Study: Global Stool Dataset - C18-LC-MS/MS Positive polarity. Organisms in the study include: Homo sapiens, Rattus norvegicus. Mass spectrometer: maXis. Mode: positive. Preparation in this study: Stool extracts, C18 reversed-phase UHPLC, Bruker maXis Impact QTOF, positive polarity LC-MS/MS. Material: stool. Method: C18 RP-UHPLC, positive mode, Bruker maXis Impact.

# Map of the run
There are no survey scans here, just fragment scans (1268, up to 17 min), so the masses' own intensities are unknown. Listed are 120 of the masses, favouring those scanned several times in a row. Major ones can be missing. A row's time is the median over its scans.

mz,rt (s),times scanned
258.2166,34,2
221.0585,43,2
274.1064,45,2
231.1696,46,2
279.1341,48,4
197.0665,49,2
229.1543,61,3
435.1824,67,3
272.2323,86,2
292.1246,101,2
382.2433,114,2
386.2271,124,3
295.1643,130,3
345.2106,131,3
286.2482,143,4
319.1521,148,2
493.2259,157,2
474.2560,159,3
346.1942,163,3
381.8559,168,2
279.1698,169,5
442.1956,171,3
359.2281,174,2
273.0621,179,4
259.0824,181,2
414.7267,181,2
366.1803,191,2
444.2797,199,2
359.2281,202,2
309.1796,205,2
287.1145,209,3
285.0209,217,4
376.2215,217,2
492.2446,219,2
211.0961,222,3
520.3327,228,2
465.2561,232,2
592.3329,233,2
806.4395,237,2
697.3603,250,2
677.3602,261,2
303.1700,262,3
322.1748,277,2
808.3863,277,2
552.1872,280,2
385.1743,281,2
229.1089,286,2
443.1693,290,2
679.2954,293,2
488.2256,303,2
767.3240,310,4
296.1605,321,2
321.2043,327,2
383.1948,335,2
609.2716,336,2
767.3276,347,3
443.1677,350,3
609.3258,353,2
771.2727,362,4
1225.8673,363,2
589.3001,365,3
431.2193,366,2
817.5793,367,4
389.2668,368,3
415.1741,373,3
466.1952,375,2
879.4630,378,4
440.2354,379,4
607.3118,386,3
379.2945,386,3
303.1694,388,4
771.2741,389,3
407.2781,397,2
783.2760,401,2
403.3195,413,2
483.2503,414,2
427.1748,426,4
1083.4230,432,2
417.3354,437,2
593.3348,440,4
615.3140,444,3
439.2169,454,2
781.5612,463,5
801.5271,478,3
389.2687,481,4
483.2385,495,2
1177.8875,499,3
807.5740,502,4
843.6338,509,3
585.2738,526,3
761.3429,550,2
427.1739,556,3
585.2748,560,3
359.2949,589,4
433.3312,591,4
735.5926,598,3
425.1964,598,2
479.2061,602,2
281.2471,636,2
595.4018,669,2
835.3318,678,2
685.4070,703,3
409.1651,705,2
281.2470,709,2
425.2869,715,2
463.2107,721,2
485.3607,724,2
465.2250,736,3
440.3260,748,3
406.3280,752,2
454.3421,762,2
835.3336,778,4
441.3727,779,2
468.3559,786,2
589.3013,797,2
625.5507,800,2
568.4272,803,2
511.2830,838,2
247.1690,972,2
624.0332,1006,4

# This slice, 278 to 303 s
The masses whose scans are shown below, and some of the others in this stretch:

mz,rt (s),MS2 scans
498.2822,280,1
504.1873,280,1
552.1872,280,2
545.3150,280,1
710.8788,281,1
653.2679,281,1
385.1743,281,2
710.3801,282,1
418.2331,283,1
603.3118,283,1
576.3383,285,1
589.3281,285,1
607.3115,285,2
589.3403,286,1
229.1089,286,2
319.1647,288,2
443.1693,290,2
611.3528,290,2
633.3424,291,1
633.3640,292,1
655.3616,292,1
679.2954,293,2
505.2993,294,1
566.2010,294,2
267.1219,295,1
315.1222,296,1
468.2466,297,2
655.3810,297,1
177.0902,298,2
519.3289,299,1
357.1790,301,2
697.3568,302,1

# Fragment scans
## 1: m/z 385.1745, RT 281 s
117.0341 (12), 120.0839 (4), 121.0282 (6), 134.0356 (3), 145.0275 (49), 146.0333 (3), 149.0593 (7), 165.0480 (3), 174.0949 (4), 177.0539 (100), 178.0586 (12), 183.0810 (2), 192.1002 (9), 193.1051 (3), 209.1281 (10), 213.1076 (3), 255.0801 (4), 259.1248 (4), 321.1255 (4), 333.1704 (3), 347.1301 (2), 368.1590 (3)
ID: C21H25N2O5+; most likely C21H24N2O5 as [M+H]+. No structure assigned.
Annotated peaks: 209.1281: C11H17N2O2+ | 192.1002: C11H14NO2+ | 177.0539: C10H9O3+ | 149.0593: C9H9O2+ | 145.0275: C9H5O2+ | 121.0282: C7H5O2+ | 117.0341: C8H5O+
Structure candidates for C21H24N2O5 [M+H]+, most likely first: COc1cc(C=CC(=O)NCCCCNC(=O)c2ccc(O)cc2)ccc1O (0.35) | COc1cc(C=CC(=O)NCCCCNC(=O)c2cccc(O)c2)ccc1O (in silico) (0.10) | other (0.55)

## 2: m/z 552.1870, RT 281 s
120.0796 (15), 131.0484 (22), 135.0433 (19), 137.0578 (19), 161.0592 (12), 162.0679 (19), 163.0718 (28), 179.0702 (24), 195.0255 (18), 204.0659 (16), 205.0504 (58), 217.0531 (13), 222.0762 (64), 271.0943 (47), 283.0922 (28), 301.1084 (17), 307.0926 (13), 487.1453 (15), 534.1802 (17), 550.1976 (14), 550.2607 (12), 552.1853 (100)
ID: Low-mass fragments fit 120.0796 C8H10N+. Commonly read as 120.0796 (phenylalanine immonium), though other structures fit. Formula: undetermined. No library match.

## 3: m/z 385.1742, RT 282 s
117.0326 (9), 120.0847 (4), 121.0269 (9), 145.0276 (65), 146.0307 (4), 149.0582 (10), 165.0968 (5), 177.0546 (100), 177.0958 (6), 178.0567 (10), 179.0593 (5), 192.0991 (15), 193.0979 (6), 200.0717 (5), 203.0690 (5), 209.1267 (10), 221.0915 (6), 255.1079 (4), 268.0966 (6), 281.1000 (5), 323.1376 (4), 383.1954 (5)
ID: [M+H]+ of C21H24N2O5; best candidate, uncertain: COc1cc(C=CC(=O)NCCCCNC(=O)c2ccc(O)cc2)ccc1O.
Annotated peaks: 323.1376: C19H19N2O3+ (C2H6O2 lost) | 268.0966: C16H14NO3+ | 221.0915: C11H13N2O3+ | 209.1267: C11H17N2O2+ | 203.0690: C12H11O3+ | 177.0546: C10H9O3+ | 149.0582: C9H9O2+ | 145.0276: C9H5O2+ | 121.0269: C7H5O2+ | 117.0326: C8H5O+
Structure candidates for C21H24N2O5 [M+H]+, most likely first: COc1cc(C=CC(=O)NCCCCNC(=O)c2ccc(O)cc2)ccc1O (0.67) | other (0.33)

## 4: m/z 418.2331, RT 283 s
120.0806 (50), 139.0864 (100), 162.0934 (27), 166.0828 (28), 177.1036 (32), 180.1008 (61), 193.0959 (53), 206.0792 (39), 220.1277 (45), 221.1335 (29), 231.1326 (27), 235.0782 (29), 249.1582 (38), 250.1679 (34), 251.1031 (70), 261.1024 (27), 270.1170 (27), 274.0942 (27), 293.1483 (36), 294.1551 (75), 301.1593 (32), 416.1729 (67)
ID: Low-mass fragments fit 139.0864 C7H11N2O+, 120.0806 C8H10N+. Commonly read as 120.0806 (phenylalanine immonium), though other structures fit. Formula: undetermined. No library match.

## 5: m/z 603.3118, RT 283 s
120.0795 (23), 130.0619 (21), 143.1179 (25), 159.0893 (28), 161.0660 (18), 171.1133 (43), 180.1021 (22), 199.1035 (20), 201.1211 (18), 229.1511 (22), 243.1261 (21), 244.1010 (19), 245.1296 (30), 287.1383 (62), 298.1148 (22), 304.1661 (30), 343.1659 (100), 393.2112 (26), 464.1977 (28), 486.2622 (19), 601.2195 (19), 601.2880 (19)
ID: C29H43N6O8+; most likely C29H42N6O8 as [M+H]+. No structure assigned. Likely class: Polypeptides. A better scan would help confirm this.
Annotated peaks: 464.1977: C22H30N3O8+ | 393.2112: C19H29N4O5+ | 343.1659: C19H23N2O4+ | 287.1383: C16H19N2O3+ | 245.1296: C19H17+ | 244.1010: C7H18NO8+ | 199.1035: C4H15N4O5+ | 180.1021: C10H14NO2+ | 161.0660: C4H9N4O3+ | 143.1179: C7H15N2O+ | 120.0795: C8H10N+

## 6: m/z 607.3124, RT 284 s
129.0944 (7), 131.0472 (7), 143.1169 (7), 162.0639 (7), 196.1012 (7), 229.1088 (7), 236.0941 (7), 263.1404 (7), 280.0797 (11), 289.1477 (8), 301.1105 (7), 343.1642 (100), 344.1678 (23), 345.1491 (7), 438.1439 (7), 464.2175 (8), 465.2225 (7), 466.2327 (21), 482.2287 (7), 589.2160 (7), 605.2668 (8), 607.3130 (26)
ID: Tentative composition C33H43N4O7+.
Annotated peaks: 607.3130: C33H43N4O7+ (precursor) | 465.2225: C28H33O6+ | 345.1491: C23H21O3+ | 343.1642: C19H23N2O4+ | 289.1477: C11H21N4O5+ | 280.0797: C13H14NO6+ | 143.1169: C7H15N2O+
Structure candidates, most likely first: COC(=O)C(Cc1ccccc1)NC(=O)C(Cc1ccc(O)cc1)NC(=O)C(Cc1ccccc1)NC(=O)OC(C)(C)C as [M+NH4]+ (0.05) | COC(=O)C(Cc1cccc(O)c1)NC(=O)C(Cc1ccccc1)NC(=O)C(Cc1ccccc1)NC(=O)OC(C)(C)C as [M+NH4]+ (0.05) | C=CC1=C(C)C(C(O)c2[nH]c(Cc3[nH]c(CC4NC(=O)C(CC)=C4C)c(C)c3CCC(=O)O)c(CCC(=O)O)c2C)NC1=O as [M+H]+ (in silico) (0.04) | other (0.86)

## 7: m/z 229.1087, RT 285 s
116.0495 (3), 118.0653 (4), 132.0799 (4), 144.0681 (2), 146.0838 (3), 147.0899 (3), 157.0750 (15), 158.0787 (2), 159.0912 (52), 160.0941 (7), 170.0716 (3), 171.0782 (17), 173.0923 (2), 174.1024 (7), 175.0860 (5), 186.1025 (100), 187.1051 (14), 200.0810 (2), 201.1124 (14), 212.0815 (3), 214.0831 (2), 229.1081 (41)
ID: C12H13N4O+; most likely C12H12N4O as [M+H]+. No structure assigned.
Annotated peaks: 229.1081: C12H13N4O+ (precursor) | 201.1124: C11H13N4+ (CO lost) | 186.1025: C11H12N3+ (HNCO lost) | 175.0860: C10H11N2O+ (C2H2N2 lost) | 174.1024: C10H12N3+ (C2HNO lost) | 171.0782: C10H9N3+• | 159.0912: C10H11N2+ (C2H2N2O lost) | 157.0750: C10H9N2+ (C2H4N2O lost) | 132.0799: C9H10N+ (C3H3N3O lost) | 118.0653: C8H8N+

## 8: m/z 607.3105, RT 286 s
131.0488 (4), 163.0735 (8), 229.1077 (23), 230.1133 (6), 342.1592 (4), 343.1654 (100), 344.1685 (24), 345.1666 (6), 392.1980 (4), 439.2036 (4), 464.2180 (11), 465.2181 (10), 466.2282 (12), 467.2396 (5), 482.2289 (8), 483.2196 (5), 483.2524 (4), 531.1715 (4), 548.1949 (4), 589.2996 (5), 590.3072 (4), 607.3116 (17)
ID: Tentative composition C33H43N4O7+. Likely class: Tetrapyrroles and derivatives.
Annotated peaks: 607.3116: C33H43N4O7+ (precursor) | 589.2996: C33H41N4O6+ (H2O lost) | 483.2196: C25H31N4O6+ | 467.2396: C28H35O6+ | 466.2282: C26H32N3O5+ | 465.2181: C30H29N2O3+ | 229.1077: C12H13N4O+

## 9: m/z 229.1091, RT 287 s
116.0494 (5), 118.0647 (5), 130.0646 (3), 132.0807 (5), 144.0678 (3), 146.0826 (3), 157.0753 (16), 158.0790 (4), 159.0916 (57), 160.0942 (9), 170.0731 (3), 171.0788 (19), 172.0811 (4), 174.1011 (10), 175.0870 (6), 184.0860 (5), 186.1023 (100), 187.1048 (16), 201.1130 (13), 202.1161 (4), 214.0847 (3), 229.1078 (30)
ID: C12H13N4O+; most likely C12H12N4O as [M+H]+. No structure assigned.
Annotated peaks: 229.1078: C12H13N4O+ (precursor) | 201.1130: C11H13N4+ (CO lost) | 186.1023: C11H12N3+ (HNCO lost) | 184.0860: C11H10N3+ (CH3NO lost) | 175.0870: C10H11N2O+ (C2H2N2 lost) | 174.1011: C10H12N3+ (C2HNO lost) | 159.0916: C10H11N2+ (C2H2N2O lost) | 157.0753: C10H9N2+ (C2H4N2O lost) | 132.0807: C9H10N+ (C3H3N3O lost) | 118.0647: C8H8N+ | 116.0494: C8H6N+

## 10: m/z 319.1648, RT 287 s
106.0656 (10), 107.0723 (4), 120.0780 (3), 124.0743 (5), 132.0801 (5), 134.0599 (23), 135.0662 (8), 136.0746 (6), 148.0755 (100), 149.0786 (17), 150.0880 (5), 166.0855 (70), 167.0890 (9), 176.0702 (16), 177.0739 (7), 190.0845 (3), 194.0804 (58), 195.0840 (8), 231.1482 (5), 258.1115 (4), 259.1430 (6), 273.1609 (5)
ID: C17H23N2O4+; most likely C17H22N2O4 as [M+H]+. No structure assigned.
Annotated peaks: 259.1430: C15H19N2O2+ (C2H4O2 lost) | 231.1482: C14H19N2O+ (C3H4O3 lost) | 194.0804: C10H12NO3+ | 176.0702: C10H10NO2+ | 166.0855: C9H12NO2+ | 148.0755: C9H10NO+ | 136.0746: C8H10NO+ | 134.0599: C8H8NO+ | 132.0801: C9H10N+ | 124.0743: C7H10NO+ | 106.0656: C7H8N+

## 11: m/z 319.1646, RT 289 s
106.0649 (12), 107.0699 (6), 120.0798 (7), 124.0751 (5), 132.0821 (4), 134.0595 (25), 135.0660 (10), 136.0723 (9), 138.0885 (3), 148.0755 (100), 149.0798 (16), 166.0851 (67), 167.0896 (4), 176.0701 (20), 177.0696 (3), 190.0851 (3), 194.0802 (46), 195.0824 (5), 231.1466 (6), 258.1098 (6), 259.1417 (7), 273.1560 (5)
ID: C17H23N2O4+; most likely C17H22N2O4 as [M+H]+. No structure assigned.
Annotated peaks: 259.1417: C15H19N2O2+ (C2H4O2 lost) | 258.1098: C15H16NO3+ (C2H7NO lost) | 231.1466: C14H19N2O+ (C3H4O3 lost) | 194.0802: C10H12NO3+ | 176.0701: C10H10NO2+ | 166.0851: C9H12NO2+ | 148.0755: C9H10NO+ | 134.0595: C8H8NO+ | 124.0751: C7H10NO+ | 120.0798: C8H10N+ | 106.0649: C7H8N+

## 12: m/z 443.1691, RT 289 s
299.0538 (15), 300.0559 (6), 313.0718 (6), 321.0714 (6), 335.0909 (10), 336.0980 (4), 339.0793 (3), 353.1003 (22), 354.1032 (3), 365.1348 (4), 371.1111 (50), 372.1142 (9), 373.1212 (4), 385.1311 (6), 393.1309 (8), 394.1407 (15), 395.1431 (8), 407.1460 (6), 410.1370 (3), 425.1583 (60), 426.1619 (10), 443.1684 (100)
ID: Ion formula C24H27O8+; adduct and structure open. Likely class: Benzopyrans.
Annotated peaks: 443.1684: C24H27O8+ (precursor) | 425.1583: C24H25O7+ (H2O lost) | 407.1460: C24H23O6+ (2 H2O lost) | 394.1407: C23H22O6+• | 393.1309: C23H21O6+ | 371.1111: C20H19O7+ (C4H8O lost) | 365.1348: C22H21O5+ (C2H6O3 lost) | 353.1003: C20H17O6+ (C4H10O2 lost) | 299.0538: C16H11O6+

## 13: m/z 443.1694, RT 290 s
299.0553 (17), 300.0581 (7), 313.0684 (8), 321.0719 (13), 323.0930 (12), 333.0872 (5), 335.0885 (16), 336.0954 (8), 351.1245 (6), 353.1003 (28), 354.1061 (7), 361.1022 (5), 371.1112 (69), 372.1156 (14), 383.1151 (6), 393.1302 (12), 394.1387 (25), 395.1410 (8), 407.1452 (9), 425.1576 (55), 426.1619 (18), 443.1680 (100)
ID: Ion formula C24H27O8+; adduct and structure open. Likely class: Benzopyrans.
Annotated peaks: 443.1680: C24H27O8+ (precursor) | 425.1576: C24H25O7+ (H2O lost) | 407.1452: C24H23O6+ (2 H2O lost) | 394.1387: C23H22O6+• | 393.1302: C23H21O6+ | 371.1112: C20H19O7+ (C4H8O lost) | 353.1003: C20H17O6+ (C4H10O2 lost) | 336.0954: C20H16O5+• | 313.0684: C17H13O6+ | 299.0553: C16H11O6+

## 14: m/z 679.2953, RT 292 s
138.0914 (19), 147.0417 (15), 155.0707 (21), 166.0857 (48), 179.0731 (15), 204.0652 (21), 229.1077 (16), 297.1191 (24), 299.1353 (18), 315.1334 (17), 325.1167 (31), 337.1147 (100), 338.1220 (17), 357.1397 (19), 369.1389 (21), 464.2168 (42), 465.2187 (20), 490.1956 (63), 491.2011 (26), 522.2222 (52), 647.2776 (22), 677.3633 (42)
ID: Tentative composition C35H43N4O10+.
Annotated peaks: 357.1397: C14H21N4O7+ | 338.1220: C16H20NO7+ | 325.1167: C18H17N2O4+ | 315.1334: C17H19N2O4+ | 297.1191: C12H17N4O5+ | 229.1077: C12H13N4O+ | 204.0652: C11H10NO3+ | 179.0731: C13H9N+• | 166.0857: C9H12NO2+ | 147.0417: C7H5N3O+• | 138.0914: C8H12NO+
Structure candidates for C35H42N4O10 [M+H]+, most likely first: Hv-NCC-1, COC(=O)C1C(=O)c2c([nH]c(Cc3[nH]c(C=O)c(C)c3CCO)c2C)C1c1[nH]c(CC2NC(=O)C(C(O)CO)=C2C)c(C)c1CCC(=O)O (0.39) | other (0.61)

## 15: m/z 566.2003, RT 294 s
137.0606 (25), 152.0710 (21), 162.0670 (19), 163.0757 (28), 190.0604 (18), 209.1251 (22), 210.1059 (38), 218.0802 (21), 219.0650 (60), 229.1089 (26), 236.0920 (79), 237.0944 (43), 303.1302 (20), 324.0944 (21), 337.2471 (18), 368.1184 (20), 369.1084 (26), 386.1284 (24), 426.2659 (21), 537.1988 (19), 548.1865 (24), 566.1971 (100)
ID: Precursor loses H2O to 548.1865. Low-mass fragments fit 152.0710 C8H10NO2+. Formula candidates: C22H36N3O12S+, score 0.23. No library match.

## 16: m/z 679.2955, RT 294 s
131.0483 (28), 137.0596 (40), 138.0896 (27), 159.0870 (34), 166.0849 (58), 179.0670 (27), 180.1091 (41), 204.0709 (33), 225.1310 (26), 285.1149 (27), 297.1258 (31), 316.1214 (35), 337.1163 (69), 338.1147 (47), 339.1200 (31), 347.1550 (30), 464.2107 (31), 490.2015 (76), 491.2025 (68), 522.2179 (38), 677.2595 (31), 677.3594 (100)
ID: Tentative composition C35H43N4O10+. A better scan would help confirm this.
Annotated peaks: 338.1147: C23H16NO2+ | 337.1163: C19H17N2O4+ | 316.1214: C10H22NO10+ | 179.0670: C8H9N3O2+• | 166.0849: C9H12NO2+ | 159.0870: C5H11N4O2+ | 137.0596: C8H9O2+ | 131.0483: C9H7O+
Structure candidates for C35H42N4O10 [M+H]+, most likely first: Hv-NCC-1, COC(=O)C1C(=O)c2c([nH]c(Cc3[nH]c(C=O)c(C)c3CCO)c2C)C1c1[nH]c(CC2NC(=O)C(C(O)CO)=C2C)c(C)c1CCC(=O)O (0.41) | other (0.59)

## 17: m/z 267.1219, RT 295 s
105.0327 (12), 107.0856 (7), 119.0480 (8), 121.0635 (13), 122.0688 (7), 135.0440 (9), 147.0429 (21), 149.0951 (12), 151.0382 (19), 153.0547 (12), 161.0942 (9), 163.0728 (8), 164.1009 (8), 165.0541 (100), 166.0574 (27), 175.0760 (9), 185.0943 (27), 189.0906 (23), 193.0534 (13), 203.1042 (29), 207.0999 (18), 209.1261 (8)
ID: Ion formula C14H19O5+; adduct and structure open.
Annotated peaks: 207.0999: C12H15O3+ (C2H4O2 lost) | 203.1042: C13H15O2+ (CH2O2 + H2O lost) | 189.0906: C12H13O2+ (C2H6O3 lost) | 185.0943: C13H13O+ | 165.0541: C9H9O3+ | 161.0942: C11H13O+ | 153.0547: C8H9O3+ | 151.0382: C8H7O3+ | 149.0951: C10H13O+ | 147.0429: C9H7O2+ | 135.0440: C8H7O2+ | 121.0635: C8H9O+ | 119.0480: C8H7O+ | 107.0856: C8H11+ | 105.0327: C7H5O+

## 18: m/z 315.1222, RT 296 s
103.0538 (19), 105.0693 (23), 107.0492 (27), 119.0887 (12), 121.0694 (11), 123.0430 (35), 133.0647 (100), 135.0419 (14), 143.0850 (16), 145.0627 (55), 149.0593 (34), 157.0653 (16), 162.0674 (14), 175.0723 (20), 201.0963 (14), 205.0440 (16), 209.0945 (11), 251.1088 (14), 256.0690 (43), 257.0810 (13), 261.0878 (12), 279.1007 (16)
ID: C18H19O5+; most likely C18H18O5 as [M+H]+. No structure assigned.
Annotated peaks: 279.1007: C18H15O3+ (2 H2O lost) | 257.0810: C15H13O4+ (C3H6O lost) | 209.0945: C15H13O+ | 162.0674: C10H10O2+• | 149.0593: C9H9O2+ | 143.0850: C11H11+ | 133.0647: C9H9O+ | 123.0430: C7H7O2+ | 107.0492: C7H7O+ | 105.0693: C8H9+ | 103.0538: C8H7+
Structure candidates for C18H18O5 [M+H]+, most likely first: 5-Hydroxyenterolactone, O=C1OCC(Cc2cccc(O)c2)C1Cc1cc(O)cc(O)c1 (0.24) | 6-Hydroxyenterolactone, O=C1OCC(Cc2cccc(O)c2)C1Cc1cc(O)ccc1O (0.14) | 2-Hydroxyenterolactone, O=C1OCC(Cc2cccc(O)c2)C1Cc1cccc(O)c1O (0.06) | 4-Hydroxyenterolactone, O=C1OCC(Cc2cccc(O)c2)C1Cc1ccc(O)c(O)c1 (0.04) | O=C1OCC(C(O)c2cccc(O)c2)C1Cc1cccc(O)c1 (0.04) | other (0.48)

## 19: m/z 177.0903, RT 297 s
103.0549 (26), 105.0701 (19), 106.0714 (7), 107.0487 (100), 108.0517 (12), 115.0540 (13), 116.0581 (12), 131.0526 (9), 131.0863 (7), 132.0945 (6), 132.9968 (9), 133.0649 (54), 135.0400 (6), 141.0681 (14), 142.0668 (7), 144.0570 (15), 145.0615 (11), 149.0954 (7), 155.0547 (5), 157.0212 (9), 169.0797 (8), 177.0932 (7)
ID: C11H13O2+; most likely C11H12O2 as [M+H]+. No structure assigned. A better scan would help confirm this.
Annotated peaks: 149.0954: C10H13O+ (CO lost) | 144.0570: C10H8O+• | 141.0681: C11H9+ (2 H2O lost) | 133.0649: C9H9O+ (C2H4O lost) | 115.0540: C9H7+ (C2H6O2 lost) | 107.0487: C7H7O+ (C4H6O lost) | 105.0701: C8H9+ (C3H4O2 lost)

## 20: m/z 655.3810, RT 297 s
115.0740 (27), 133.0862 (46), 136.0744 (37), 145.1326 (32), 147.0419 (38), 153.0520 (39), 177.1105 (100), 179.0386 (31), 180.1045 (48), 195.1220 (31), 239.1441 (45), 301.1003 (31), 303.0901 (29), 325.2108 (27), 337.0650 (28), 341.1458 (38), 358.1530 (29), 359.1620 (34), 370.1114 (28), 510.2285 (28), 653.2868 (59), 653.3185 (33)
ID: Formula: undetermined. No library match.

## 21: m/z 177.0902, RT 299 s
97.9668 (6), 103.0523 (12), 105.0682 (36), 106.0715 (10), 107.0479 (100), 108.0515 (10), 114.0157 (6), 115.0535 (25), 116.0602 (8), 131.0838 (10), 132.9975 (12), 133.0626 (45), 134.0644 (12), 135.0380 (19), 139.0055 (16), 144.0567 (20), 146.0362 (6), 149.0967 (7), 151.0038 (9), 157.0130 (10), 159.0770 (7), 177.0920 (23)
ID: C11H13O2+; most likely C11H12O2 as [M+H]+. No structure assigned.
Annotated peaks: 177.0920: C11H13O2+ (precursor) | 144.0567: C10H8O+• | 131.0838: C10H11+ (CH2O2 lost) | 115.0535: C9H7+ (C2H6O2 lost) | 107.0479: C7H7O+ (C4H6O lost) | 105.0682: C8H9+ (C3H4O2 lost)

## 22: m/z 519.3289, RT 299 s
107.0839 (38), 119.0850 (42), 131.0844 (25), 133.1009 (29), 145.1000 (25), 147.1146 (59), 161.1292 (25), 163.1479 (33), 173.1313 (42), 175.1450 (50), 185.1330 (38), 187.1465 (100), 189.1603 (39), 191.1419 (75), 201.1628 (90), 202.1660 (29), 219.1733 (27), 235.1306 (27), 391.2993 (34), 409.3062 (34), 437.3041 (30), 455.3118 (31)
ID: C30H47O7+ fits the precursor's mass; [M+H]+ of C30H46O7. Structure not assigned.
Annotated peaks: 455.3118: C29H43O4+ (CH2O2 + H2O lost) | 437.3041: C29H41O3+ | 409.3062: C28H41O2+ | 391.2993: C28H39O+ | 235.1306: C14H19O3+ | 219.1733: C15H23O+ | 201.1628: C15H21+ | 191.1419: C13H19O+ | 187.1465: C14H19+ | 173.1313: C13H17+ | 163.1479: C12H19+ | 145.1000: C11H13+ | 133.1009: C10H13+ | 131.0844: C10H11+ | 119.0850: C9H11+ | 107.0839: C8H11+

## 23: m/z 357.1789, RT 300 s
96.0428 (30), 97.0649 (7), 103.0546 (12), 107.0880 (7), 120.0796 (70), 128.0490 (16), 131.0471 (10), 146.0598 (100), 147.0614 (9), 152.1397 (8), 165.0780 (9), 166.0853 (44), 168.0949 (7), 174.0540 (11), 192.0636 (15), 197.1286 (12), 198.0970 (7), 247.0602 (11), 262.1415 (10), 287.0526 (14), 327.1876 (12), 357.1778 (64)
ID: Low-mass fragments fit 128.0490 C9H6N+, 120.0796 C8H10N+, 103.0546 C8H7+, 97.0649 C6H9O+. Commonly read as 120.0796 (phenylalanine immonium), though other structures fit. Formula: undetermined. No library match.

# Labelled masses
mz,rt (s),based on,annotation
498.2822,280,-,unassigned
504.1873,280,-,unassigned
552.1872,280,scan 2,unassigned
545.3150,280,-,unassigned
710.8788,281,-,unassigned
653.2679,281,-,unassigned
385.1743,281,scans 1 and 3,"tentatively COc1cc(C=CC(=O)NCCCCNC(=O)c2ccc(O)cc2)ccc1O, C21H24N2O5 [M+H]+"
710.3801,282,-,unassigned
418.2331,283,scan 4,unassigned
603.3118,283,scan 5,probably C29H42N6O8 [M+H]+
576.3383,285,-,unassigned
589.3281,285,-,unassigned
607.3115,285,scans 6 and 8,tentatively C33H43N4O7+
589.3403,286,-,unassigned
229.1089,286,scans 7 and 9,probably C12H12N4O [M+H]+
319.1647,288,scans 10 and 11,probably C17H22N2O4 [M+H]+
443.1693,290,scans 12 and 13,C24H27O8+
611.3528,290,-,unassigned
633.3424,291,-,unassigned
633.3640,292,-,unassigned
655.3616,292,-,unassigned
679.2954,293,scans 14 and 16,tentatively C35H43N4O10+
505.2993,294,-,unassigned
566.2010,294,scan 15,unassigned
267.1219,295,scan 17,C14H19O5+
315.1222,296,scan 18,probably C18H18O5 [M+H]+
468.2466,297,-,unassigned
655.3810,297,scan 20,unassigned
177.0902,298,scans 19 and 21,probably C11H12O2 [M+H]+
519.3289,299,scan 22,probably C30H46O7 [M+H]+
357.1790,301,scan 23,unassigned
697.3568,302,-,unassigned